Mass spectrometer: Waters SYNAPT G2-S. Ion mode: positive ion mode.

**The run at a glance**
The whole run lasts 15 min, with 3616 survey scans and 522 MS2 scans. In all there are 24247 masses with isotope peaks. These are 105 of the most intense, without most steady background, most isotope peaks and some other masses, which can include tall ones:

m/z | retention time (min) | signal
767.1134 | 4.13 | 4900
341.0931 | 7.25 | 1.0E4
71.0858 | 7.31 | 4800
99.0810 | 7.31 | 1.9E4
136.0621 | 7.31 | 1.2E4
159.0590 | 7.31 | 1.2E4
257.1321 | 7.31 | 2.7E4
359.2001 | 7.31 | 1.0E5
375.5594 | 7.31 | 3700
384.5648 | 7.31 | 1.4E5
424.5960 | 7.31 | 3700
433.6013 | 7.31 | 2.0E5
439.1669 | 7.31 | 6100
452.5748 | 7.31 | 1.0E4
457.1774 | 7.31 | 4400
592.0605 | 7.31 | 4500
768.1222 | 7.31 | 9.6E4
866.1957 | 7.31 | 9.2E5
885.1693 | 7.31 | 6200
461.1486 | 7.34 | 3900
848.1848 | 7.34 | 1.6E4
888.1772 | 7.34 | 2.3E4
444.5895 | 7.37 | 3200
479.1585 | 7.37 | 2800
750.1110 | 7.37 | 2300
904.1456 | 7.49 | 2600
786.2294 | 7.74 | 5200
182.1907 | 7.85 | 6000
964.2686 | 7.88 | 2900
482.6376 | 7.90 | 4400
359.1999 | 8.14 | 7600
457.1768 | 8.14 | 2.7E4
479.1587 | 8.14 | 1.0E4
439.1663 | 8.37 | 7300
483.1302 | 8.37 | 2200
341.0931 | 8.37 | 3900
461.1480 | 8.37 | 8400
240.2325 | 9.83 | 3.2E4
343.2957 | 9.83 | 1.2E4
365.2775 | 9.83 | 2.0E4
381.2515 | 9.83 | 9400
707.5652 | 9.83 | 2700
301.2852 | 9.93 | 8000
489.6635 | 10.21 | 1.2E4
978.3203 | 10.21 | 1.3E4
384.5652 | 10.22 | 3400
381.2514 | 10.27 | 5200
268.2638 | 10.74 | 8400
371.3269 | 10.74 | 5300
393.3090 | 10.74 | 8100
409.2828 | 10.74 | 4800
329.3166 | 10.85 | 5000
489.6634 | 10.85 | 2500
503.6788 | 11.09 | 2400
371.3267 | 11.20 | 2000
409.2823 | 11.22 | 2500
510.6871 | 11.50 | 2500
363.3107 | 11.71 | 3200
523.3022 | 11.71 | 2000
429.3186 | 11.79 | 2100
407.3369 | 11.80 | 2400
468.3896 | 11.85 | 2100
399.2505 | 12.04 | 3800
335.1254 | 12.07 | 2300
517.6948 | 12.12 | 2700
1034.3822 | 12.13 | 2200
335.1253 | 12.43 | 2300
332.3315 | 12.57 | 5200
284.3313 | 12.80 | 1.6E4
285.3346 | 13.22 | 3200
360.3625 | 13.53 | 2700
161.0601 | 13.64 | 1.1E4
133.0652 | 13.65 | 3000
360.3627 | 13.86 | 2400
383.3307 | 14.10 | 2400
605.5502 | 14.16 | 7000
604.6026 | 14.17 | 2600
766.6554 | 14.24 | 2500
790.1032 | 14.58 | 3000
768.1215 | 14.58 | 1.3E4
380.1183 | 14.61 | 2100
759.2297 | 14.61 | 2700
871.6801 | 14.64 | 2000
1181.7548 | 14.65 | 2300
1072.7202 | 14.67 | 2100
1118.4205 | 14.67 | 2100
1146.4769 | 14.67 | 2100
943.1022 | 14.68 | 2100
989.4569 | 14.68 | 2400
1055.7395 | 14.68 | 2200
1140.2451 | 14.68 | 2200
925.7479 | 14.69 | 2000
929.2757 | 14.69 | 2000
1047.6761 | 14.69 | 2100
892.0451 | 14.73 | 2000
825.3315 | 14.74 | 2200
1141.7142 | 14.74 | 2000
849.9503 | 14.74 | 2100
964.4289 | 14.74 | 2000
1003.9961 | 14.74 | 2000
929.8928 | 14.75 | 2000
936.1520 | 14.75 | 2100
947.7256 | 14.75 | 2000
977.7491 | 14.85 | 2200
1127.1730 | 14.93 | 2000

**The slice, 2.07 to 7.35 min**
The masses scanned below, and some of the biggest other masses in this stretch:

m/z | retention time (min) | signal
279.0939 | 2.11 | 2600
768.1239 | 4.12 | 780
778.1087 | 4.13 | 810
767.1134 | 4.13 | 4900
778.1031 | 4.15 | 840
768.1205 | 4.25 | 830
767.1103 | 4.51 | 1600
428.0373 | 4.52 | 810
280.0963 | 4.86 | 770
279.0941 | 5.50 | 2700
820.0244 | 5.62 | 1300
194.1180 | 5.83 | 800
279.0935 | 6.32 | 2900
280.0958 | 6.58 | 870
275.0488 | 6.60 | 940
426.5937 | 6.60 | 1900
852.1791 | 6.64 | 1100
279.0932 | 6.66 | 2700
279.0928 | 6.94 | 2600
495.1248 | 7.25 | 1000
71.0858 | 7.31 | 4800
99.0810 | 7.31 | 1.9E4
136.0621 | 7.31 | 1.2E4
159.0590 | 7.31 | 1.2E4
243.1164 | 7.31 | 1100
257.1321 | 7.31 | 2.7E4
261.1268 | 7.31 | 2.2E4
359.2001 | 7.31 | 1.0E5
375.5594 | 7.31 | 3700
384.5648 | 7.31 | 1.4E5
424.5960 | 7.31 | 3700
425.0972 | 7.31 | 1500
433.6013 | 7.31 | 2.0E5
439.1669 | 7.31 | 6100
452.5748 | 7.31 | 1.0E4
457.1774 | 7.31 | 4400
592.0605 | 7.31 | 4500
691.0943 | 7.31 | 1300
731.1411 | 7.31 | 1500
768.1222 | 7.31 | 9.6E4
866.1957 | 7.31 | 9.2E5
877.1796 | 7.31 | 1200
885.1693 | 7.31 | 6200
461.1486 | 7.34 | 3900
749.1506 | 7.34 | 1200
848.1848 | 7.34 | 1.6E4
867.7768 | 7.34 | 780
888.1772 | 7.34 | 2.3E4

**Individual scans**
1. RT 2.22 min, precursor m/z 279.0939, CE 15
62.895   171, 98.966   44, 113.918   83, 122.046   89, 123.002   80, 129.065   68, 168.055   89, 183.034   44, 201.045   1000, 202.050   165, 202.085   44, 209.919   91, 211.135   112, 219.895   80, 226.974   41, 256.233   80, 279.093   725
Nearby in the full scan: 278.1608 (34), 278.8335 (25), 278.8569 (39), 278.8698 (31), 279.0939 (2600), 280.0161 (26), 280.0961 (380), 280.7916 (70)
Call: Likely Triphenylphosphine oxide, O=P(c1ccccc1)(c1ccccc1)c1ccccc1 (C18H15OP, [M+H]+). Estimated probability 0.71.
Ranked candidates for C18H15OP [M+H]+: Triphenylphosphine oxide, O=P(c1ccccc1)(c1ccccc1)c1ccccc1 (0.71); not listed (0.29)
Assigned peaks: 201.045 C12H10OP+ from *P(=O)(c1ccccc1)c1ccccc1; 279.093 precursor

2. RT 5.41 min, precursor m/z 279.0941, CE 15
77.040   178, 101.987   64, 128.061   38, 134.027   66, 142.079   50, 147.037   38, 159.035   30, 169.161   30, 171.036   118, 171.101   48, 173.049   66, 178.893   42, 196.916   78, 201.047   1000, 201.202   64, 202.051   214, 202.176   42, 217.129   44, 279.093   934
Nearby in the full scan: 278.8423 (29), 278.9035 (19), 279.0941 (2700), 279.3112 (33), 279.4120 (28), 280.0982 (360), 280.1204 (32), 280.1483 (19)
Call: Tentatively Triphenylphosphine oxide, O=P(c1ccccc1)(c1ccccc1)c1ccccc1 (C18H15OP, [M+H]+). Estimated probability 0.68. Class: Benzene and substituted derivatives.
Ranked candidates for C18H15OP [M+H]+: Triphenylphosphine oxide, O=P(c1ccccc1)(c1ccccc1)c1ccccc1 (0.68); not listed (0.32)
Assigned peaks: 201.047 C12H10OP+ (C6H6 lost); 279.093 precursor

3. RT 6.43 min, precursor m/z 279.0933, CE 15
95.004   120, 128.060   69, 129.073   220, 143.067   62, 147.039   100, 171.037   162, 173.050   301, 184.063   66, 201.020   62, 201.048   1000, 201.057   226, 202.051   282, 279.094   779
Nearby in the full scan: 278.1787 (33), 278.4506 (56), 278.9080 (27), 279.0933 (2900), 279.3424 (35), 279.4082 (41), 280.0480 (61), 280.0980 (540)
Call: Ion formula C18H16OP+; adduct and structure open. A better scan would help confirm this.

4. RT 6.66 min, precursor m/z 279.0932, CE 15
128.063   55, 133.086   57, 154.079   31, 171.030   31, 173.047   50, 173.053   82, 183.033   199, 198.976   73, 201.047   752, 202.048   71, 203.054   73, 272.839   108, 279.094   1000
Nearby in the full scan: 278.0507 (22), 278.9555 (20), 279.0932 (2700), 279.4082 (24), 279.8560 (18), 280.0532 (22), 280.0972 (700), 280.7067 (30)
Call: Likely Triphenylphosphine oxide, O=P(c1ccccc1)(c1ccccc1)c1ccccc1 (C18H15OP, [M+H]+). A better scan would help confirm this. Estimated probability 0.88.
Ranked candidates for C18H15OP [M+H]+: Triphenylphosphine oxide, O=P(c1ccccc1)(c1ccccc1)c1ccccc1 (0.88); not listed (0.12)
Assigned peaks: 201.047 C12H10OP+ from *P(=O)(c1ccccc1)c1ccccc1; 279.094 precursor

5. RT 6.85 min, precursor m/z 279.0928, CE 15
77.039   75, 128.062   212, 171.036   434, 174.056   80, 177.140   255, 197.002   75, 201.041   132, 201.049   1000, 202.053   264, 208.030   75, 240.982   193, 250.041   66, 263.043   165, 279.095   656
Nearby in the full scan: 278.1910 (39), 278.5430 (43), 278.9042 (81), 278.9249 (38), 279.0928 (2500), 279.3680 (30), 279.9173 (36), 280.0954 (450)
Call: Ion formula C18H16OP+; adduct and structure open. A better scan would help confirm this. Some main peaks are unassigned, so the spectrum may be mixed.

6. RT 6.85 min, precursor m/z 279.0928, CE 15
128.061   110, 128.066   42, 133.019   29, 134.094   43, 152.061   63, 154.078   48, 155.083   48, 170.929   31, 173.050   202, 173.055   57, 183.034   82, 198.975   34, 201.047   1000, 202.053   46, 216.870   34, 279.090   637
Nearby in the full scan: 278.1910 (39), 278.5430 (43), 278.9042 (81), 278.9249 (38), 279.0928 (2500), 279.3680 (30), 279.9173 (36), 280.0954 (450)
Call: Tentatively Triphenylphosphine oxide, O=P(c1ccccc1)(c1ccccc1)c1ccccc1 (C18H15OP, [M+H]+). Estimated probability 0.70.
Ranked candidates for C18H15OP [M+H]+: Triphenylphosphine oxide, O=P(c1ccccc1)(c1ccccc1)c1ccccc1 (0.70); not listed (0.30)
Assigned peaks: 201.047 C12H10OP+ (C6H6 lost); 279.090 precursor

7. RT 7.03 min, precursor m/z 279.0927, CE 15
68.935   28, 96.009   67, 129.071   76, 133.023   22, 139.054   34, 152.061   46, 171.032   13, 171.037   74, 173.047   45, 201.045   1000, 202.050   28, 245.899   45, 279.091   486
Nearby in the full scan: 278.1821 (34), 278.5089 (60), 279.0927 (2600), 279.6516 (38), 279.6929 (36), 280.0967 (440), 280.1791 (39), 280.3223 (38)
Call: Likely Triphenylphosphine oxide, O=P(c1ccccc1)(c1ccccc1)c1ccccc1 (C18H15OP, [M+H]+). Estimated probability 0.71.
Ranked candidates for C18H15OP [M+H]+: Triphenylphosphine oxide, O=P(c1ccccc1)(c1ccccc1)c1ccccc1 (0.71); not listed (0.29)
Assigned peaks: 201.045 C12H10OP+ from *P(=O)(c1ccccc1)c1ccccc1; 279.091 precursor

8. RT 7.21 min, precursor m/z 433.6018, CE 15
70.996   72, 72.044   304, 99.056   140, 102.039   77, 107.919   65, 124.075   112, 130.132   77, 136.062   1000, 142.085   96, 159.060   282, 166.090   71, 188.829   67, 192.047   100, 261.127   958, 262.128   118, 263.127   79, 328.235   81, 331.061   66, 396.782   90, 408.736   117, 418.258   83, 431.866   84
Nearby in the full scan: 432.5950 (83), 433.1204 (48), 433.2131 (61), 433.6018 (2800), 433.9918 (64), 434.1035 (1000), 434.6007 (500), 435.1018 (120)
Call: Likely multiply charged ion. This ion alone may not settle the call. Estimated probability 0.90.

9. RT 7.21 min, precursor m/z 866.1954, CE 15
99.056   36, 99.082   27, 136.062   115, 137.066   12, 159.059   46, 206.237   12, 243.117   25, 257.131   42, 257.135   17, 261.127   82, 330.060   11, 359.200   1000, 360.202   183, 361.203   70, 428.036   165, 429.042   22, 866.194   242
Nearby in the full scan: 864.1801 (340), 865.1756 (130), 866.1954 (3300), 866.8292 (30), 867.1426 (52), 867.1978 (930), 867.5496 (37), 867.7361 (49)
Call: Tentatively hexanoyl-CoA, CCCCCC(=O)SCCNC(=O)CCNC(=O)C(O)C(C)(C)COP(=O)(O)OP(=O)(O)OCC1OC(n2cnc3c(N)ncnc32)C(O)C1OP(=O)(O)O or a related isomer (C27H46N7O17P3S, [M+H]+). Estimated probability 0.53. Class: Fatty Acyls.
Ranked candidates for C27H46N7O17P3S [M+H]+: hexanoyl-CoA, CCCCCC(=O)SCCNC(=O)CCNC(=O)C(O)C(C)(C)COP(=O)(O)OP(=O)(O)OCC1OC(n2cnc3c(N)ncnc32)C(O)C1OP(=O)(O)O (0.41); 4-methylpentanoyl-CoA, CC(C)CCC(=O)SCCNC(=O)CCNC(=O)C(O)C(C)(C)COP(=O)(O)OP(=O)(O)OCC1OC(n2cnc3c(N)ncnc32)C(O)C1OP(=O)(O)O (0.16); CCC(CC)C(=O)SCCNC(=O)CCNC(=O)C(O)C(C)(C)COP(=O)(O)OP(=O)(O)OCC1OC(n2cnc3c(N)ncnc32)C(O)C1OP(=O)(O)O (0.07); CCC(C)CC(=O)SCCNC(=O)CCNC(=O)C(O)C(C)(C)COP(=O)(O)OP(=O)(O)OCC1OC(n2cnc3c(N)ncnc32)C(O)C1OP(=O)(O)O (0.06); CCCC(C)C(=O)SCCNC(=O)CCNC(=O)C(O)C(C)(C)COP(=O)(O)OP(=O)(O)OCC1OC(n2cnc3c(N)ncnc32)C(O)C1OP(=O)(O)O (0.03); not listed (0.27)
Assigned peaks: 159.059 C6H11N2OS+; 866.194 precursor

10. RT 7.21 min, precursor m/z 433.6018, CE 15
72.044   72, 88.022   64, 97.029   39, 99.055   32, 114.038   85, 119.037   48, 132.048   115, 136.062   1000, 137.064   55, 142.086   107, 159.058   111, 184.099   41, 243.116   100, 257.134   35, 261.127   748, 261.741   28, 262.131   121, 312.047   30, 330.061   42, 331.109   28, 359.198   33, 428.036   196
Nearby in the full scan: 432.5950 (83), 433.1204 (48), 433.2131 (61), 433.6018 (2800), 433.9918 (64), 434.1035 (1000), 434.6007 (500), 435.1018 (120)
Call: Likely multiply charged ion. This ion alone may not settle the call. Estimated probability 0.90.

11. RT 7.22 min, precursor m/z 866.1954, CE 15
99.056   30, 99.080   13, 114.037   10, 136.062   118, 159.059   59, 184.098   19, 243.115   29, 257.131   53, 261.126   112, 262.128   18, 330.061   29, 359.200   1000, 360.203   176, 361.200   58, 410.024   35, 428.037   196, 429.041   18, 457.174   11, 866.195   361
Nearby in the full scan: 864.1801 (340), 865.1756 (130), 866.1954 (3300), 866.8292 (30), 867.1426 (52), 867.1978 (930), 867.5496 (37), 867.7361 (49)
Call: Tentatively hexanoyl-CoA, CCCCCC(=O)SCCNC(=O)CCNC(=O)C(O)C(C)(C)COP(=O)(O)OP(=O)(O)OCC1OC(n2cnc3c(N)ncnc32)C(O)C1OP(=O)(O)O or a related isomer (C27H46N7O17P3S, [M+H]+). Estimated probability 0.53. Class: Fatty Acyls.
Ranked candidates for C27H46N7O17P3S [M+H]+: hexanoyl-CoA, CCCCCC(=O)SCCNC(=O)CCNC(=O)C(O)C(C)(C)COP(=O)(O)OP(=O)(O)OCC1OC(n2cnc3c(N)ncnc32)C(O)C1OP(=O)(O)O (0.41); 4-methylpentanoyl-CoA, CC(C)CCC(=O)SCCNC(=O)CCNC(=O)C(O)C(C)(C)COP(=O)(O)OP(=O)(O)OCC1OC(n2cnc3c(N)ncnc32)C(O)C1OP(=O)(O)O (0.16); CCC(CC)C(=O)SCCNC(=O)CCNC(=O)C(O)C(C)(C)COP(=O)(O)OP(=O)(O)OCC1OC(n2cnc3c(N)ncnc32)C(O)C1OP(=O)(O)O (0.07); CCC(C)CC(=O)SCCNC(=O)CCNC(=O)C(O)C(C)(C)COP(=O)(O)OP(=O)(O)OCC1OC(n2cnc3c(N)ncnc32)C(O)C1OP(=O)(O)O (0.06); CCCC(C)C(=O)SCCNC(=O)CCNC(=O)C(O)C(C)(C)COP(=O)(O)OP(=O)(O)OCC1OC(n2cnc3c(N)ncnc32)C(O)C1OP(=O)(O)O (0.03); not listed (0.27)
Assigned peaks: 159.059 C6H11N2OS+; 866.195 precursor

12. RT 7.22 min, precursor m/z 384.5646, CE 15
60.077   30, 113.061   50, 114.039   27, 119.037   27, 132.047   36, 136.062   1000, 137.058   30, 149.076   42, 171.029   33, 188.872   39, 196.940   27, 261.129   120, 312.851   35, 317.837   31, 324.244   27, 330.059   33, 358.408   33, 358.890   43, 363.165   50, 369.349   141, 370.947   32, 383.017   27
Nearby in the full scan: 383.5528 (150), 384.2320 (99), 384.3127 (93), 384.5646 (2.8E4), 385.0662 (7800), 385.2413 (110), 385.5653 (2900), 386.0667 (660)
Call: Likely multiply charged ion. This ion alone may not settle the call. Estimated probability 0.90.

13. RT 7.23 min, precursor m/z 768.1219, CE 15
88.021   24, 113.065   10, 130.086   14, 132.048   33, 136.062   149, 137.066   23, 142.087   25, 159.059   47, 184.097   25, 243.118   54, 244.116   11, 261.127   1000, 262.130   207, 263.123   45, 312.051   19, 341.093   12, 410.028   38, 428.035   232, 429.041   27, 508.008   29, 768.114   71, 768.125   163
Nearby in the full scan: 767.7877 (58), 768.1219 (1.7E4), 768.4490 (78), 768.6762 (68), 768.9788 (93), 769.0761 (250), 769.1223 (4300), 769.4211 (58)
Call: Likely formula C21H36N7O16P3S ([M+H]+, ion C21H37N7O16P3S+). Estimated probability 0.97.
Assigned peaks: 159.059 C6H11N2OS+; 768.114 precursor; 768.125 precursor

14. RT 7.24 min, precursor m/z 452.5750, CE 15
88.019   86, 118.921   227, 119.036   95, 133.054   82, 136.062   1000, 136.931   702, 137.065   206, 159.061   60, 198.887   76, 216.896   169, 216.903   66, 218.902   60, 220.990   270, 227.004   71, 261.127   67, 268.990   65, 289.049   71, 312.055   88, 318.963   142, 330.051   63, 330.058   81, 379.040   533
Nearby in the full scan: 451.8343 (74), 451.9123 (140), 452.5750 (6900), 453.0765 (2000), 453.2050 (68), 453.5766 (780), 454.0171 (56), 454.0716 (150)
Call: Likely multiply charged ion. This ion alone may not settle the call. Estimated probability 0.90.

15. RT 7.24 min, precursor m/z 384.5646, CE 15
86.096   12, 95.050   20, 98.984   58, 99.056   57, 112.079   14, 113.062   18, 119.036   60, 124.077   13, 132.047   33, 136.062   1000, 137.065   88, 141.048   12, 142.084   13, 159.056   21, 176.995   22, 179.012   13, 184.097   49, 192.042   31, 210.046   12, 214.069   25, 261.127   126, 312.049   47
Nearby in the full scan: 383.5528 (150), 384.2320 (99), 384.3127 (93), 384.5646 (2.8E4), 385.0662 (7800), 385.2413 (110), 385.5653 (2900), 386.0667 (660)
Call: Likely multiply charged ion. This ion alone may not settle the call. Estimated probability 0.90.

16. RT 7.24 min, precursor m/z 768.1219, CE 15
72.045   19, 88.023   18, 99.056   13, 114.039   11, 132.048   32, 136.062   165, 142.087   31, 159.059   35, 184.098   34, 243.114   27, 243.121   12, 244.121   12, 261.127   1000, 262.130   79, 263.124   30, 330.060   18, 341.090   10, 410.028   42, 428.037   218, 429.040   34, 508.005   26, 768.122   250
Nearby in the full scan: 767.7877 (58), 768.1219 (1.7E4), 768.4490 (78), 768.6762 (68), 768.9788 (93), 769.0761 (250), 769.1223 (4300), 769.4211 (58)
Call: Likely formula C21H36N7O16P3S ([M+H]+, ion C21H37N7O16P3S+). Estimated probability 0.98.

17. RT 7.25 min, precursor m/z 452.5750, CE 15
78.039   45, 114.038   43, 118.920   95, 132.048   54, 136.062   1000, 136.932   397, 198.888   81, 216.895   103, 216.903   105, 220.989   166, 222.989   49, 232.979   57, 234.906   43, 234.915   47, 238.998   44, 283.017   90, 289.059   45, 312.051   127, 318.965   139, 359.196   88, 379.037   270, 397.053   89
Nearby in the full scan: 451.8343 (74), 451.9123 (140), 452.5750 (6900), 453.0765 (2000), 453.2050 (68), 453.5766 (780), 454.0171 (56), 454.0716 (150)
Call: Likely multiply charged ion. This ion alone may not settle the call. Estimated probability 0.90.

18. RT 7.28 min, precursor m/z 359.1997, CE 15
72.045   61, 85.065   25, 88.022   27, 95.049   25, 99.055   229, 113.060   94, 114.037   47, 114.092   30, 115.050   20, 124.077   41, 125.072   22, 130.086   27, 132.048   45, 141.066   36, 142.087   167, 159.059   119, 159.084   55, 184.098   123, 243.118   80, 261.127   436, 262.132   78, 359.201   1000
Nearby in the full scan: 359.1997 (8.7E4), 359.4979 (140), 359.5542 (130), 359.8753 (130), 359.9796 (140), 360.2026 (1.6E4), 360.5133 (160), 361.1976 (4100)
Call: Comes out with scan 9, whose fragments include this mass, so it may be a piece broken off in the ion source. From this scan alone: Ranked ion formulas (unconfirmed): C17H31N2O4S+, score 0.30. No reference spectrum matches.

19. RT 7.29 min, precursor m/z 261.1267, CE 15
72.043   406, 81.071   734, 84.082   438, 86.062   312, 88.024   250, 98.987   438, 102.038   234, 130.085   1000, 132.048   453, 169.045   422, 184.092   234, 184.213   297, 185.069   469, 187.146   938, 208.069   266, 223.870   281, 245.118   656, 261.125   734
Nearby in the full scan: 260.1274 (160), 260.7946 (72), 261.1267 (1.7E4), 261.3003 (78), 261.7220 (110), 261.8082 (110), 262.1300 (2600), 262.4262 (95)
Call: Appears at about the same time as scan 11, whose fragments include this mass, so it may be a piece broken off in the ion source. From this scan alone: Ranked ion formulas (unconfirmed): C11H21N2O3S+, score 0.21. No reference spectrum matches.

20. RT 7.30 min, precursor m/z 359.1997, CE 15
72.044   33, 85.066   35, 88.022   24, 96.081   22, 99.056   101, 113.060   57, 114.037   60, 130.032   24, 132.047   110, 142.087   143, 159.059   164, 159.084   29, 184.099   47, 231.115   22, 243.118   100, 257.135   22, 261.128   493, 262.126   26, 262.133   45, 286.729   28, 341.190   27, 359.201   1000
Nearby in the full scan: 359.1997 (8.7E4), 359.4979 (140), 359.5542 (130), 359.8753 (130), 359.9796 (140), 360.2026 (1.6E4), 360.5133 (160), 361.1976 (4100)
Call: Elutes with scan 9, whose fragments include this mass, so it may be a piece formed before the scan. From this scan alone: Ranked ion formulas (unconfirmed): C17H31N2O4S+, score 0.53. Top candidate: [M+H]+ of C17H30N2O4S. Assuming C17H31N2O4S+: peaks explained: 341.190 C17H29N2O3S+, 262.126 C15H20NOS+, 231.115 C10H19N2O2S+, 159.084 C8H15OS+, 159.059 C6H11N2OS+, 142.087 C7H12NO2+, 132.047 C5H10NOS+, 130.032 C5H8NOS+, 114.037 C5H8NS+, 113.060 C6H9O2+, 99.056 C4H7N2O+, 96.081 C6H10N+, 88.022 C3H6NS+, 85.066 C5H9O+, 72.044 C3H6NO+. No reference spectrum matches.

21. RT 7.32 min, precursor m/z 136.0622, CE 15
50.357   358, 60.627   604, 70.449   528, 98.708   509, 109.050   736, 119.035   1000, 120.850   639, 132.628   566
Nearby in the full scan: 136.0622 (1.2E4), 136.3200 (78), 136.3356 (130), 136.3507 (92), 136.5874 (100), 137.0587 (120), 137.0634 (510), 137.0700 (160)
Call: Elutes with scan 9, which has this ion among its fragments, so it may be a piece broken off in the ion source. From this scan alone: Ion formula C5H6N5+; adduct and structure open. Some main peaks are unassigned, so the spectrum may be mixed.

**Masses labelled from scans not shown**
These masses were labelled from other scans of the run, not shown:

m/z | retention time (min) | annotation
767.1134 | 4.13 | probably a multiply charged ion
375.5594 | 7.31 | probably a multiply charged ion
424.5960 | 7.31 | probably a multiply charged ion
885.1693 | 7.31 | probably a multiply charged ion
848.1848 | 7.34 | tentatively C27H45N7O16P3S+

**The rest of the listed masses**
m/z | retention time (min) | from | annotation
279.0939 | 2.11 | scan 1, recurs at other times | likely Triphenylphosphine oxide, C18H15OP [M+H]+, usually a lab contaminant (perhaps background, or a peak's tail)
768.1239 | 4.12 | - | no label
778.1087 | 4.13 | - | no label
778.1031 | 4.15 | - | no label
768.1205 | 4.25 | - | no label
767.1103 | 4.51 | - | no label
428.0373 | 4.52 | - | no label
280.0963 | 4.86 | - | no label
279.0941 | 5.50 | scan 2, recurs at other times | tentatively Triphenylphosphine oxide, C18H15OP [M+H]+, usually a lab contaminant (perhaps background, or a peak's tail)
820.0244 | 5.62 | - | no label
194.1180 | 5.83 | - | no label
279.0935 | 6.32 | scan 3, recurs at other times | probably C18H16OP+ (perhaps background, or a peak's tail)
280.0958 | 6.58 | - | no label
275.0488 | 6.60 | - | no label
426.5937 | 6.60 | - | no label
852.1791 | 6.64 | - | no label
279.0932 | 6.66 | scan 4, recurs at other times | likely Triphenylphosphine oxide, C18H15OP [M+H]+, usually a lab contaminant (perhaps background, or a peak's tail)
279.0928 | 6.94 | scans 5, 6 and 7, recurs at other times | likely Triphenylphosphine oxide, C18H15OP [M+H]+, usually a lab contaminant (perhaps background, or a peak's tail)
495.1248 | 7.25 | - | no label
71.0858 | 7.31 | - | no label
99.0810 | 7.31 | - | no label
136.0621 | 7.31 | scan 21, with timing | C5H6N5+, probably an in-source fragment of the molecule that gives 866.1957 (tentatively hexanoyl-CoA or an isomer)
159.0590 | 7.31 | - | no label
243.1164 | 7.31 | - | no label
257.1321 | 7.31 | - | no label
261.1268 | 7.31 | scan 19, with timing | probably an in-source fragment of the molecule that gives 768.1222 (C21H36N7O16P3S)
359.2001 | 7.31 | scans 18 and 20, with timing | probably an in-source fragment of the molecule that gives 866.1957 (tentatively hexanoyl-CoA or an isomer)
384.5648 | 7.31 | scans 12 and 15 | probably a multiply charged ion
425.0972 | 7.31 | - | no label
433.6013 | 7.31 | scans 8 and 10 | probably a multiply charged ion
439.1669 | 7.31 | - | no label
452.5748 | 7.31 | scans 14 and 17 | probably a multiply charged ion
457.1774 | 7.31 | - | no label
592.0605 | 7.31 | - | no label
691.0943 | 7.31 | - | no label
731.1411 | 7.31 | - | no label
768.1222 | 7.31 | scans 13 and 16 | probably C21H36N7O16P3S [M+H]+
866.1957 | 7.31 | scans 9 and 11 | tentatively hexanoyl-CoA or an isomer, C27H46N7O17P3S [M+H]+
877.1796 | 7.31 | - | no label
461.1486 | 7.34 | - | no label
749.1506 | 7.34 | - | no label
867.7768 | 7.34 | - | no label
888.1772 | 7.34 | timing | probably [M+Na]+ of the molecule that gives 866.1957 (tentatively hexanoyl-CoA or an isomer)

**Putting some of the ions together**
- At 7.31 min, 4 masses probably come from one molecule, tentatively hexanoyl-CoA or an isomer (C27H46N7O17P3S): 866.1957 [M+H]+, 888.1772 [M+Na]+, 136.0621 fragment and 359.2001 fragment.
- At 7.31 min, 2 masses probably come from one molecule, C21H36N7O16P3S: 768.1222 [M+H]+ and 261.1268 fragment.